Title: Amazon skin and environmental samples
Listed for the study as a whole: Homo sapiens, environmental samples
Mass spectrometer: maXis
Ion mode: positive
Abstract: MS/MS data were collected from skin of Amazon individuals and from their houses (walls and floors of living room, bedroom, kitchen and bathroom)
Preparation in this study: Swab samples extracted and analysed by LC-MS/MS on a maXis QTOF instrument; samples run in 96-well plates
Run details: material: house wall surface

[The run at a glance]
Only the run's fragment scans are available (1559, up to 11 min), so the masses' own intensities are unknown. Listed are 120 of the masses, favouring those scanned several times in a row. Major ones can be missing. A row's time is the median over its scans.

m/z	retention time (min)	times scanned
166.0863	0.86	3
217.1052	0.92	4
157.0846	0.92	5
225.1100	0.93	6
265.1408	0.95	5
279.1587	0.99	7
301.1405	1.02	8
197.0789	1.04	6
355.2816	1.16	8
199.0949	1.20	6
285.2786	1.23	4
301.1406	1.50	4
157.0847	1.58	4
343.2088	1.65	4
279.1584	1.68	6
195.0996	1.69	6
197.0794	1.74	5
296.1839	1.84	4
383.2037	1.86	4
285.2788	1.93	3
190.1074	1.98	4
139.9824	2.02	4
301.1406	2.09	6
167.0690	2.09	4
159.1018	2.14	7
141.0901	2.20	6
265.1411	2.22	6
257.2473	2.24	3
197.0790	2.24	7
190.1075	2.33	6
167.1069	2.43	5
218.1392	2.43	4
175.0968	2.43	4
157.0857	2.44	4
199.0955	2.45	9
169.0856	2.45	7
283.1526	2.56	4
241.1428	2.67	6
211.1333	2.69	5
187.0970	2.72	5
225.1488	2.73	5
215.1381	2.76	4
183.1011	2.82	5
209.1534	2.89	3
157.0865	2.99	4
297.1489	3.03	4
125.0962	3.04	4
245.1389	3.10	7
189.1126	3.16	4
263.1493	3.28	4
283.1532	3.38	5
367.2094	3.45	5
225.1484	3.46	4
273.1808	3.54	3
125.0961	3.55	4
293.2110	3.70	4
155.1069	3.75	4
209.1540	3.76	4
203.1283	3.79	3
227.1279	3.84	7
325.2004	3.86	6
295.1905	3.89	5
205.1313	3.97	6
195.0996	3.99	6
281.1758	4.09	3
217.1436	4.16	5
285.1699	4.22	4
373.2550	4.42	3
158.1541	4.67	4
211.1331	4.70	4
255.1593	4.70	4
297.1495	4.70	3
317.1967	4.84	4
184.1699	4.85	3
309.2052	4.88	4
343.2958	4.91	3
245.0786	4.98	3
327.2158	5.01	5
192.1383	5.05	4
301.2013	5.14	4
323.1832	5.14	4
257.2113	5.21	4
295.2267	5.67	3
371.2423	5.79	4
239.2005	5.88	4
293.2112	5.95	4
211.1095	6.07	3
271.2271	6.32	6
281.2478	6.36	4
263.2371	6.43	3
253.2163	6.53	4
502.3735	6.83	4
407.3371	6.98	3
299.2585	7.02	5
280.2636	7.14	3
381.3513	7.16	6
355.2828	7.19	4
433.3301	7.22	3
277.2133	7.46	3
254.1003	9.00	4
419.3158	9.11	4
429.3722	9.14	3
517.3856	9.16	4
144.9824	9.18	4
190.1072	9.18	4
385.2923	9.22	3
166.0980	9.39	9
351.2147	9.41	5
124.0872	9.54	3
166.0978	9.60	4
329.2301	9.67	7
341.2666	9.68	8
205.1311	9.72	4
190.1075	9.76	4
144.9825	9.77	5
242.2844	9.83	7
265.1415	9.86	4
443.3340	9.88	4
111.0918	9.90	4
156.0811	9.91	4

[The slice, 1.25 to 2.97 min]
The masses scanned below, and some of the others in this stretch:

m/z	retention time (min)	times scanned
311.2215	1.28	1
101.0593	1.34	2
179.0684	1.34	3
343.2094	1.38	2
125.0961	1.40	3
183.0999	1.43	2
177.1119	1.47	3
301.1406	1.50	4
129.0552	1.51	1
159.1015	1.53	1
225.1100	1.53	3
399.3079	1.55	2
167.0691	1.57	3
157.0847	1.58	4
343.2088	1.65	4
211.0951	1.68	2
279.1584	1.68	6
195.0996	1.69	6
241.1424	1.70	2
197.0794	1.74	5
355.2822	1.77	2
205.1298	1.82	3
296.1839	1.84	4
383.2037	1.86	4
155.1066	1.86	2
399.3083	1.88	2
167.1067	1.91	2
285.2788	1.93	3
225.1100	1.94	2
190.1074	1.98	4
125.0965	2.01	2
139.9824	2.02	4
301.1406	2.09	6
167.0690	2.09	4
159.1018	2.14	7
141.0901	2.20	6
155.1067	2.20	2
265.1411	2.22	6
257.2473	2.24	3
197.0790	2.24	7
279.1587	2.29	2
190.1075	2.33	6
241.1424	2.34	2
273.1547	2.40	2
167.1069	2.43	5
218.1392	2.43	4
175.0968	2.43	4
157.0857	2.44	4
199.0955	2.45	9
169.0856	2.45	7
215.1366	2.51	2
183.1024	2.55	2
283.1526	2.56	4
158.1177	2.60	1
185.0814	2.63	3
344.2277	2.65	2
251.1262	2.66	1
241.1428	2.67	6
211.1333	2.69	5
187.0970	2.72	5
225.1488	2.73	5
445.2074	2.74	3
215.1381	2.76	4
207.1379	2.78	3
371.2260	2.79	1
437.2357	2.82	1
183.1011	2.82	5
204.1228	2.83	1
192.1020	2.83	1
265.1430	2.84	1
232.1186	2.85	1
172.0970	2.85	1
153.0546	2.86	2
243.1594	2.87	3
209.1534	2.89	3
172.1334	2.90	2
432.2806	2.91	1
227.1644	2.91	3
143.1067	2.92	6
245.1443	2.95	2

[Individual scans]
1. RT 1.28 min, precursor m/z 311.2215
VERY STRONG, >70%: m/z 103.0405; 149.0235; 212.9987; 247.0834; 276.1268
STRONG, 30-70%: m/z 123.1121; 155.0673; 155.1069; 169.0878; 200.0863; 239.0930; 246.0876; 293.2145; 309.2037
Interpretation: Ion formula probably C18H31O4+. Some main peaks are unassigned, so the spectrum may be mixed.

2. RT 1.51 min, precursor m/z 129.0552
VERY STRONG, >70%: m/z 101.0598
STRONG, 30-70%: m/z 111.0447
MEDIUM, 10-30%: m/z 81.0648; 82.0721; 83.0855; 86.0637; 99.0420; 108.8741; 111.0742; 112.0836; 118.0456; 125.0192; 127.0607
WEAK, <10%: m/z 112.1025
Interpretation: Ion formula probably C6H9O3+.

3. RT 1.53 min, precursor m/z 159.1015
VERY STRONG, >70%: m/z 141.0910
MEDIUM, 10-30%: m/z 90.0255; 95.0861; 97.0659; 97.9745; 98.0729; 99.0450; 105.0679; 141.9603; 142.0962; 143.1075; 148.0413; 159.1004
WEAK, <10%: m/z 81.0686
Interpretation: Ion formula C8H15O3+; adduct and structure open. Estimated probability 0.98.
Peak assignments: m/z 159.1004 C8H15O3+ (precursor); m/z 141.0910 C8H13O2+ (H2O lost); m/z 99.0450 C5H7O2+ (C3H8O lost); m/z 97.0659 C6H9O+ (C2H6O2 lost); m/z 95.0861 C7H11+ (CH2O2 + H2O lost)

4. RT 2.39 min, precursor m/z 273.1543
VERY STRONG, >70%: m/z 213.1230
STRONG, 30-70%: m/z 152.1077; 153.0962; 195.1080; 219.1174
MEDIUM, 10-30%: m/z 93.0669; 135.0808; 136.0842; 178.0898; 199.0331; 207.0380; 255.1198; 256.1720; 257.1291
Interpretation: Precursor loses C6H6 to 195.1080.

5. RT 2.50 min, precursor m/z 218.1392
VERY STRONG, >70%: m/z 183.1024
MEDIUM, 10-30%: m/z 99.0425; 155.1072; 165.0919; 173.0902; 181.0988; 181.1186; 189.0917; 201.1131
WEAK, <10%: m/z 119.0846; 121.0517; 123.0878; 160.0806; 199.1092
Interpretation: Ion formula C10H20NO4+; adduct and structure open. Estimated probability 0.99.
Peak assignments: m/z 201.1131 C10H17O4+ (NH3 lost); m/z 183.1024 C10H15O3+ (H2O + NH3 lost); m/z 165.0919 C10H13O2+ (2 H2O + NH3 lost); m/z 155.1072 C9H15O2+ (CH5NO2 lost); m/z 119.0846 C9H11+

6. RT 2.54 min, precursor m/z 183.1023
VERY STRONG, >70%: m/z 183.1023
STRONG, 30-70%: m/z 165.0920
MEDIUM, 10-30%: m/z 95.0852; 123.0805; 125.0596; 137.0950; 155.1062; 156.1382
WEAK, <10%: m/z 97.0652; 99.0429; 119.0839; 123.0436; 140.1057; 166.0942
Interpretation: Ion C10H15O3+, likely [M+H]+ of C10H14O3; structure open. Estimated probability 0.90.
Peak assignments: m/z 183.1023 C10H15O3+ (precursor); m/z 165.0920 C10H13O2+ (H2O lost); m/z 155.1062 C9H15O2+ (CO lost); m/z 125.0596 C7H9O2+ (C3H6O lost); m/z 123.0805 C8H11O+ (C2H4O2 lost); m/z 123.0436 C7H7O2+ (C3H8O lost); m/z 97.0652 C6H9O+ (C4H6O2 lost); m/z 95.0852 C7H11+ (C3H4O3 lost)

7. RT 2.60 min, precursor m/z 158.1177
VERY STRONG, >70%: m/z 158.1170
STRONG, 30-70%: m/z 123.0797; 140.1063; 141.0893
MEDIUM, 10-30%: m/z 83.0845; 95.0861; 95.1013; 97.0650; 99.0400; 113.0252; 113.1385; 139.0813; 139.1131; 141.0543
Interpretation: Ion formula C8H16NO2+; adduct and structure open.

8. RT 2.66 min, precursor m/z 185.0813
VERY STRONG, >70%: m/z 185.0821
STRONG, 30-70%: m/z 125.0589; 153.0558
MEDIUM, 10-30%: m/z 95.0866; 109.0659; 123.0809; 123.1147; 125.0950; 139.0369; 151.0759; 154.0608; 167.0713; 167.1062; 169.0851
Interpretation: Precursor loses H2O to 167.0713, CH4O to 153.0558, C2H4O2 to 125.0589. Low-mass fragments fit 123.0809 C8H11O+, 95.0866 C7H11+.

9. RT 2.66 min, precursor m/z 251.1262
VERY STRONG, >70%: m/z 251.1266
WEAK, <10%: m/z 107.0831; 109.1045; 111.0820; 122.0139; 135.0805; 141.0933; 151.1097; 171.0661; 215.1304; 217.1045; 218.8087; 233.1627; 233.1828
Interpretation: Ion formula probably C12H20NaO4+. This scan alone may not settle the call.

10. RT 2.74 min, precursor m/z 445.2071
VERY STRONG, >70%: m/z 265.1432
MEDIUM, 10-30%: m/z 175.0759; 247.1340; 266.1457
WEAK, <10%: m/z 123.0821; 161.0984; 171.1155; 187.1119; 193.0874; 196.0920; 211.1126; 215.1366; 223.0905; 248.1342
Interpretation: Tentatively dihydrophaseic acid 4-O-glucoside, CC(C=CC1(O)C2(C)COC1(C)CC(OC1OC(CO)C(O)C(O)C1O)C2)=CC(=O)O or a related isomer (C21H32O10, [M+H]+). Estimated probability 0.54.
Peak assignments: m/z 265.1432 C15H21O4+; m/z 247.1340 C15H19O3+; m/z 211.1126 C15H15O+; m/z 187.1119 C13H15O+; m/z 175.0759 C11H11O2+

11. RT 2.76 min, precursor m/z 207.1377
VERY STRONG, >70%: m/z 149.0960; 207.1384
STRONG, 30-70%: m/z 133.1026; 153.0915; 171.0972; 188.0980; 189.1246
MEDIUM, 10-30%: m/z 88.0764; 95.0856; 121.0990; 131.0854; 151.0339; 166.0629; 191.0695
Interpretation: Low-mass fragments fit 131.0854 C10H11+, 95.0856 C7H11+.

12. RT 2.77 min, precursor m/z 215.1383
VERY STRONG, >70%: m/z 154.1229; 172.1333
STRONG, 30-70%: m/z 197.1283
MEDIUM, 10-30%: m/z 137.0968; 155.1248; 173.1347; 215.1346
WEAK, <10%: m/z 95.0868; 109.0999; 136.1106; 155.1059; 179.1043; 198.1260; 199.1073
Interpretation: Ion C10H19N2O3+, likely [M+H]+ of C10H18N2O3; structure open. Estimated probability 0.95.
Peak assignments: m/z 199.1073 C9H15N2O3+ (CH4 lost); m/z 197.1283 C10H17N2O2+ (H2O lost); m/z 172.1333 C9H18NO2+ (HNCO lost); m/z 155.1059 C9H15O2+ (CH4N2O lost); m/z 154.1229 C9H16NO+ (CH3NO2 lost); m/z 137.0968 C9H13O+ (CH6N2O2 lost)
Structure candidates for C10H18N2O3 [M+H]+, most likely first: Dethiobiotin, CC1NC(=O)NC1CCCCCC(=O)O, p=0.37; 2-[1-[(carbamoylamino)methyl]cyclohexyl]acetic acid, NC(=O)NCC1(CC(=O)O)CCCCC1, p=0.16; not listed, p=0.47

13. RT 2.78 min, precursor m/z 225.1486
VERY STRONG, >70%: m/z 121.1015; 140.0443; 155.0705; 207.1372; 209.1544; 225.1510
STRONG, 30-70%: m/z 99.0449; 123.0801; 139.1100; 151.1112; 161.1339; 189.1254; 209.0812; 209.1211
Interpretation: Ion formula C13H21O3+; adduct and structure open.

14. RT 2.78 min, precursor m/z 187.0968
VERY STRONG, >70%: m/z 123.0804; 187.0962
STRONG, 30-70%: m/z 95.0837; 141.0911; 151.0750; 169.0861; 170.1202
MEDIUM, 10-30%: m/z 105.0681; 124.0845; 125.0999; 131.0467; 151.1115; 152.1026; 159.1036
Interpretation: Ion C9H15O4+, likely [M+H]+ of C9H14O4; structure open.

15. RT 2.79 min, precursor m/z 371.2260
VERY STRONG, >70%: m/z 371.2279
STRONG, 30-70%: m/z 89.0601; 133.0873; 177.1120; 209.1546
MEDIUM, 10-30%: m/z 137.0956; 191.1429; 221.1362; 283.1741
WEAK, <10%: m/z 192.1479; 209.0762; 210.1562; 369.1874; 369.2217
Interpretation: Ion formula C16H35O9+; adduct and structure open. This scan alone may not settle the call. Estimated probability 0.95.
Peak assignments: m/z 371.2279 C16H35O9+ (precursor); m/z 283.1741 C12H27O7+ (C4H8O2 lost); m/z 209.1546 C13H21O2+; m/z 191.1429 C13H19O+; m/z 177.1120 C8H17O4+; m/z 137.0956 C9H13O+; m/z 89.0601 C4H9O2+

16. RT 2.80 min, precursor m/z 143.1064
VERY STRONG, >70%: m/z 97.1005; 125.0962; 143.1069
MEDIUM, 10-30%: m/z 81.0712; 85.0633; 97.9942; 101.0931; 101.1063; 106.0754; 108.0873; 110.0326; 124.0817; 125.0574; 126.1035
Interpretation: Ion C8H15O2+, likely [M+H]+ of C8H14O2; structure open.

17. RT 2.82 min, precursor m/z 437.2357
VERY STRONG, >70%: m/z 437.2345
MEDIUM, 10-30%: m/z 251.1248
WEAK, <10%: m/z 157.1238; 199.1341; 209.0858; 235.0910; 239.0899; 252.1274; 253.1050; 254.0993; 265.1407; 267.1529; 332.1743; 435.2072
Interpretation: Ion formula probably C18H38NaO10+. Another ion of the same compound would help confirm this.

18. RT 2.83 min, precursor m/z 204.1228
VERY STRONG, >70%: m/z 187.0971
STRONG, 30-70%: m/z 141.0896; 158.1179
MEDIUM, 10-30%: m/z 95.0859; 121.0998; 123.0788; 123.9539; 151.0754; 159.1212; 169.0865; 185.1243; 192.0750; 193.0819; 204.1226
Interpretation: Ion formula C9H18NO4+; adduct and structure open.

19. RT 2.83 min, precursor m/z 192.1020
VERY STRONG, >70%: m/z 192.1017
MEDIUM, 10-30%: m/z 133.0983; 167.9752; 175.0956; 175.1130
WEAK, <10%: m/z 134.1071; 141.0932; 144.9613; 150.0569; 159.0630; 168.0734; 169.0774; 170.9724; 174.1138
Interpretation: Ion formula probably C11H14NO2+.

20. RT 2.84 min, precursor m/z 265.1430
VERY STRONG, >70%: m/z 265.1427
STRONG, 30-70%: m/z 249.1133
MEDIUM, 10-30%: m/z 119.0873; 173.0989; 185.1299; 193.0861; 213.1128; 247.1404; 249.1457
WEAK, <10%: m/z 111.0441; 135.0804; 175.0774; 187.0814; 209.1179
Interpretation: Ion formula probably C15H21O4+.

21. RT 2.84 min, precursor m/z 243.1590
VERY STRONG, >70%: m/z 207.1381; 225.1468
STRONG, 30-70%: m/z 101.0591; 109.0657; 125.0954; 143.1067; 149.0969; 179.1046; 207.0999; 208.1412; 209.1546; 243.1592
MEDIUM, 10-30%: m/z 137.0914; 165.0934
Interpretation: Ion formula probably C13H23O4+.

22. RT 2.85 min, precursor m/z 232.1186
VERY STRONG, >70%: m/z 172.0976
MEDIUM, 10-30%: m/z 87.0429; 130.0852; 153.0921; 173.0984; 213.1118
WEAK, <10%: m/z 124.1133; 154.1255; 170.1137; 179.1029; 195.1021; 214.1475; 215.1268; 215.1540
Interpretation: Ion C10H18NO5+, likely [M+H]+ of C10H17NO5; structure open. Estimated probability 0.77.
Peak assignments: m/z 172.0976 C8H14NO3+ (C2H4O2 lost); m/z 130.0852 C6H12NO2+

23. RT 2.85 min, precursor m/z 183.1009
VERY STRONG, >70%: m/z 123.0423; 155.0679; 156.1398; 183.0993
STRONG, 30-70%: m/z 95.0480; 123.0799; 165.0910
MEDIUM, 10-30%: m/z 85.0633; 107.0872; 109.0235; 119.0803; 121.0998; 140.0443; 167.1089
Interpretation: Precursor loses H2O to 165.0910, C2H4O2 to 123.0799.

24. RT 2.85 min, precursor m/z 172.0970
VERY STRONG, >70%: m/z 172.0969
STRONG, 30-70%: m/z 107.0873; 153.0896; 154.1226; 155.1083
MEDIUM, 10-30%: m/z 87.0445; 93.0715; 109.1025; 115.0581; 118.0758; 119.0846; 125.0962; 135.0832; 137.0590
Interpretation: Ion formula probably C8H14NO3+.

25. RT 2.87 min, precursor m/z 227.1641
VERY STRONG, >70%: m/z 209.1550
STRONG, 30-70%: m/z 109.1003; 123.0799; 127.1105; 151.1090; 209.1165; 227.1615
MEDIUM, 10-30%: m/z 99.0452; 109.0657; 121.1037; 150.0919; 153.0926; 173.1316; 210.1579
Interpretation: Ion formula C13H23O3+; adduct and structure open. This scan alone may not settle the call.

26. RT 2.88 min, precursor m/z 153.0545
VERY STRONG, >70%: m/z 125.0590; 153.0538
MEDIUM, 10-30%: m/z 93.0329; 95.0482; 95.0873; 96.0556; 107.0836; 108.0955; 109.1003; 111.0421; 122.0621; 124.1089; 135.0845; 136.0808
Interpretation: Ion C8H9O3+, likely [M+H]+ of C8H8O3; structure open.

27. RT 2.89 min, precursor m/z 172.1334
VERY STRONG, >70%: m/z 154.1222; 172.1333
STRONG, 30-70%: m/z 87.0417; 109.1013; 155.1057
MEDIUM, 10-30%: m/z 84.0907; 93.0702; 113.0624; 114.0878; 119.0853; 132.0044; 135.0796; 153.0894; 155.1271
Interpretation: Ion formula C9H18NO2+; adduct and structure open. Possibly formed in the source.

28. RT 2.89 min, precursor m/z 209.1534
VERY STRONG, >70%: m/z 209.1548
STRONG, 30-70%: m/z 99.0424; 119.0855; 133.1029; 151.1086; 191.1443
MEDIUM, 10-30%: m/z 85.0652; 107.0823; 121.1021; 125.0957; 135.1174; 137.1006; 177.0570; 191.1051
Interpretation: Ion formula C13H21O2+; adduct and structure open. Some main peaks are unassigned, so the spectrum may be mixed.

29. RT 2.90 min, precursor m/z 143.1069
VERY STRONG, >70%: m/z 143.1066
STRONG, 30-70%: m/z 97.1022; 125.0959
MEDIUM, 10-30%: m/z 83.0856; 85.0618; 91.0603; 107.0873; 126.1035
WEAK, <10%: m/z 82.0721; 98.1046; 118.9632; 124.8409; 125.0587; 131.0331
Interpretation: Ion C8H15O2+, likely [M+H]+ of C8H14O2; structure open. Estimated probability 0.94.
Peak assignments: m/z 143.1066 C8H15O2+ (precursor); m/z 125.0959 C8H13O+ (H2O lost); m/z 97.1022 C7H13+ (CH2O2 lost); m/z 83.0856 C6H11+ (C2H4O2 lost)
Structure candidates for C8H14O2 [M+H]+, most likely first: gamma-Octanolactone, CCCCC1CCC(=O)O1, p=0.09; CCCC1CCCC(=O)O1, p=0.04; not listed, p=0.87

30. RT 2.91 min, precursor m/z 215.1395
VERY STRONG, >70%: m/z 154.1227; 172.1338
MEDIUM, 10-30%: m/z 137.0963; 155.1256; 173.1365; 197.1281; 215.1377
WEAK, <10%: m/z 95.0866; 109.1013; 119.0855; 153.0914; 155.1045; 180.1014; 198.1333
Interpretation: Ion formula C10H19N2O3+; adduct and structure open. Estimated probability 1.00.
Peak assignments: m/z 215.1377 C10H19N2O3+ (precursor); m/z 197.1281 C10H17N2O2+ (H2O lost); m/z 172.1338 C9H18NO2+ (HNCO lost); m/z 154.1227 C9H16NO+ (CH3NO2 lost); m/z 137.0963 C9H13O+ (CH6N2O2 lost); m/z 109.1013 C8H13+

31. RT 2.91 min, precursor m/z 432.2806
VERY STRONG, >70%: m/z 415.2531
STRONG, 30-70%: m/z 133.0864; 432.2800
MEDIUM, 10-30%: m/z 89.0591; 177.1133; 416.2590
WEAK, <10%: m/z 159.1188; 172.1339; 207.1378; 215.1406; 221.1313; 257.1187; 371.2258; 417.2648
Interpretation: Ion formula probably C18H42NO10+. Another ion of the same compound would help confirm this. Estimated probability 0.74.
Peak assignments: m/z 432.2800 C18H42NO10+ (precursor); m/z 415.2531 C18H39O10+ (NH3 lost); m/z 371.2258 C16H35O9+ (C2H7NO lost); m/z 221.1313 C17H17+; m/z 207.1378 C13H19O2+; m/z 177.1133 C8H17O4+; m/z 172.1339 C9H18NO2+; m/z 133.0864 C6H13O3+; m/z 89.0591 C4H9O2+

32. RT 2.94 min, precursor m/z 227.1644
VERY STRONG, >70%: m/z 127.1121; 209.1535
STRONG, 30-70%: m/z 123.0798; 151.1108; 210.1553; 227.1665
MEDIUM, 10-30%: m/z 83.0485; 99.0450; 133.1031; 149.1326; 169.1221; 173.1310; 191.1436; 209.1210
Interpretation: Ion formula C13H23O3+; adduct and structure open. Estimated probability 1.00.
Peak assignments: m/z 227.1665 C13H23O3+ (precursor); m/z 209.1535 C13H21O2+ (H2O lost); m/z 191.1436 C13H19O+ (2 H2O lost); m/z 169.1221 C10H17O2+ (C3H6O lost); m/z 151.1108 C10H15O+ (C3H8O2 lost); m/z 149.1326 C11H17+ (C2H6O3 lost); m/z 127.1121 C8H15O+; m/z 123.0798 C8H11O+; m/z 99.0450 C5H7O2+; m/z 83.0485 C5H7O+

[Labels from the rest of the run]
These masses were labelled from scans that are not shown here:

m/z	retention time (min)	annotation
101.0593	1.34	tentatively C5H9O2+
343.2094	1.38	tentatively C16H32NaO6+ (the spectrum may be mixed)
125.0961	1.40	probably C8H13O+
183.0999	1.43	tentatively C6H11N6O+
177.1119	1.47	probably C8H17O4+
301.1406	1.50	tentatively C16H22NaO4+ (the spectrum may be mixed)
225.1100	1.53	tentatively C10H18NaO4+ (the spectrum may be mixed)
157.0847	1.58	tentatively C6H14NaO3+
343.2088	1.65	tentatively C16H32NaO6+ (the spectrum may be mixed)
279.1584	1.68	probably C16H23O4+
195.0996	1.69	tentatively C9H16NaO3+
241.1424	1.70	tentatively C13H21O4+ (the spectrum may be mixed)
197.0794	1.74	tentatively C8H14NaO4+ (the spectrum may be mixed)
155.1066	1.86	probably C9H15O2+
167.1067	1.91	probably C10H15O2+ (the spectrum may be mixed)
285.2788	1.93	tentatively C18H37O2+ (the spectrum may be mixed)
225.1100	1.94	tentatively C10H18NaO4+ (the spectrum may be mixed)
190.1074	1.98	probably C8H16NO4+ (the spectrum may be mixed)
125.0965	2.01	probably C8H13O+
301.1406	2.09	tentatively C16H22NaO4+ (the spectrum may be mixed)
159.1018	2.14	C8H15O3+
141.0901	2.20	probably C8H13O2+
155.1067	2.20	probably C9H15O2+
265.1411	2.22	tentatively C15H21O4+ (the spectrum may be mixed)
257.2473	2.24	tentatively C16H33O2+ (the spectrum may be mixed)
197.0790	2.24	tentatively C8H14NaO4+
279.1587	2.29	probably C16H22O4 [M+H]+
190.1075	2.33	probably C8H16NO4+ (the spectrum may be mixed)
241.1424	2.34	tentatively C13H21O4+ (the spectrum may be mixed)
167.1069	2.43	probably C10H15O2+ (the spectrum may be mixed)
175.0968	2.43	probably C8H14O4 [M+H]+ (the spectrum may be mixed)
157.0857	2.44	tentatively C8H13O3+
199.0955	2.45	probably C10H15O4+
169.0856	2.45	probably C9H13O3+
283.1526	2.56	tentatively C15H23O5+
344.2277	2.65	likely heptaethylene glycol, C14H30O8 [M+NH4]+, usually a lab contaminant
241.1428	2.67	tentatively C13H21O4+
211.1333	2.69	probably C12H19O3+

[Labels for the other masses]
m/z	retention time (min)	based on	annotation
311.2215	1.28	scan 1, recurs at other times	tentatively C18H31O4+ (the spectrum may be mixed) (perhaps background, or a peak's tail)
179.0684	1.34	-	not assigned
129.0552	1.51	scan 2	tentatively C6H9O3+
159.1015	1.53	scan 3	C8H15O3+
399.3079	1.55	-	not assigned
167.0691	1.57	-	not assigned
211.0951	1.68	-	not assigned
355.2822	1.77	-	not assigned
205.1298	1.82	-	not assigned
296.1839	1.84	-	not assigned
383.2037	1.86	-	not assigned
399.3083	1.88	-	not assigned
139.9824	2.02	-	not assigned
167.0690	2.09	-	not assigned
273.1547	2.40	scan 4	not assigned
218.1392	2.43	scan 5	C10H20NO4+
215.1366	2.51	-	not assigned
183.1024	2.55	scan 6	probably C10H14O3 [M+H]+
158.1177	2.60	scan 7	probably C8H16NO2+
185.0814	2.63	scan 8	not assigned
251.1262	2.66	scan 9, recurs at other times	tentatively C12H20NaO4+ (perhaps background, or a peak's tail)
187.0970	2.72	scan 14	probably C9H14O4 [M+H]+
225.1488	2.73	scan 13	probably C13H21O3+
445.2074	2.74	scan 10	tentatively dihydrophaseic acid 4-O-glucoside or an isomer, C21H32O10 [M+H]+
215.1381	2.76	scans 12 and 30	probably C10H18N2O3 [M+H]+
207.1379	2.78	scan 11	not assigned
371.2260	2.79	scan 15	probably C16H35O9+
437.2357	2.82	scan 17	tentatively C18H38NaO10+
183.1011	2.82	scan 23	not assigned
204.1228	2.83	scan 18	probably C9H18NO4+
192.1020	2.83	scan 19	tentatively C11H14NO2+
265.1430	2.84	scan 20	tentatively C15H21O4+
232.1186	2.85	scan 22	probably C10H17NO5 [M+H]+
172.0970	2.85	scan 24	tentatively C8H14NO3+
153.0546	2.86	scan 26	probably C8H8O3 [M+H]+
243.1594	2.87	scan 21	tentatively C13H23O4+
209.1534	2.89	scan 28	probably C13H21O2+ (the spectrum may be mixed)
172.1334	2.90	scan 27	probably C9H18NO2+
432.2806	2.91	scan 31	tentatively C18H42NO10+
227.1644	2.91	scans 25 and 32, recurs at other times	probably C13H23O3+ (perhaps background, or a peak's tail)
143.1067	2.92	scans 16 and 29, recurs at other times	probably C8H14O2 [M+H]+ (perhaps background, or a peak's tail)
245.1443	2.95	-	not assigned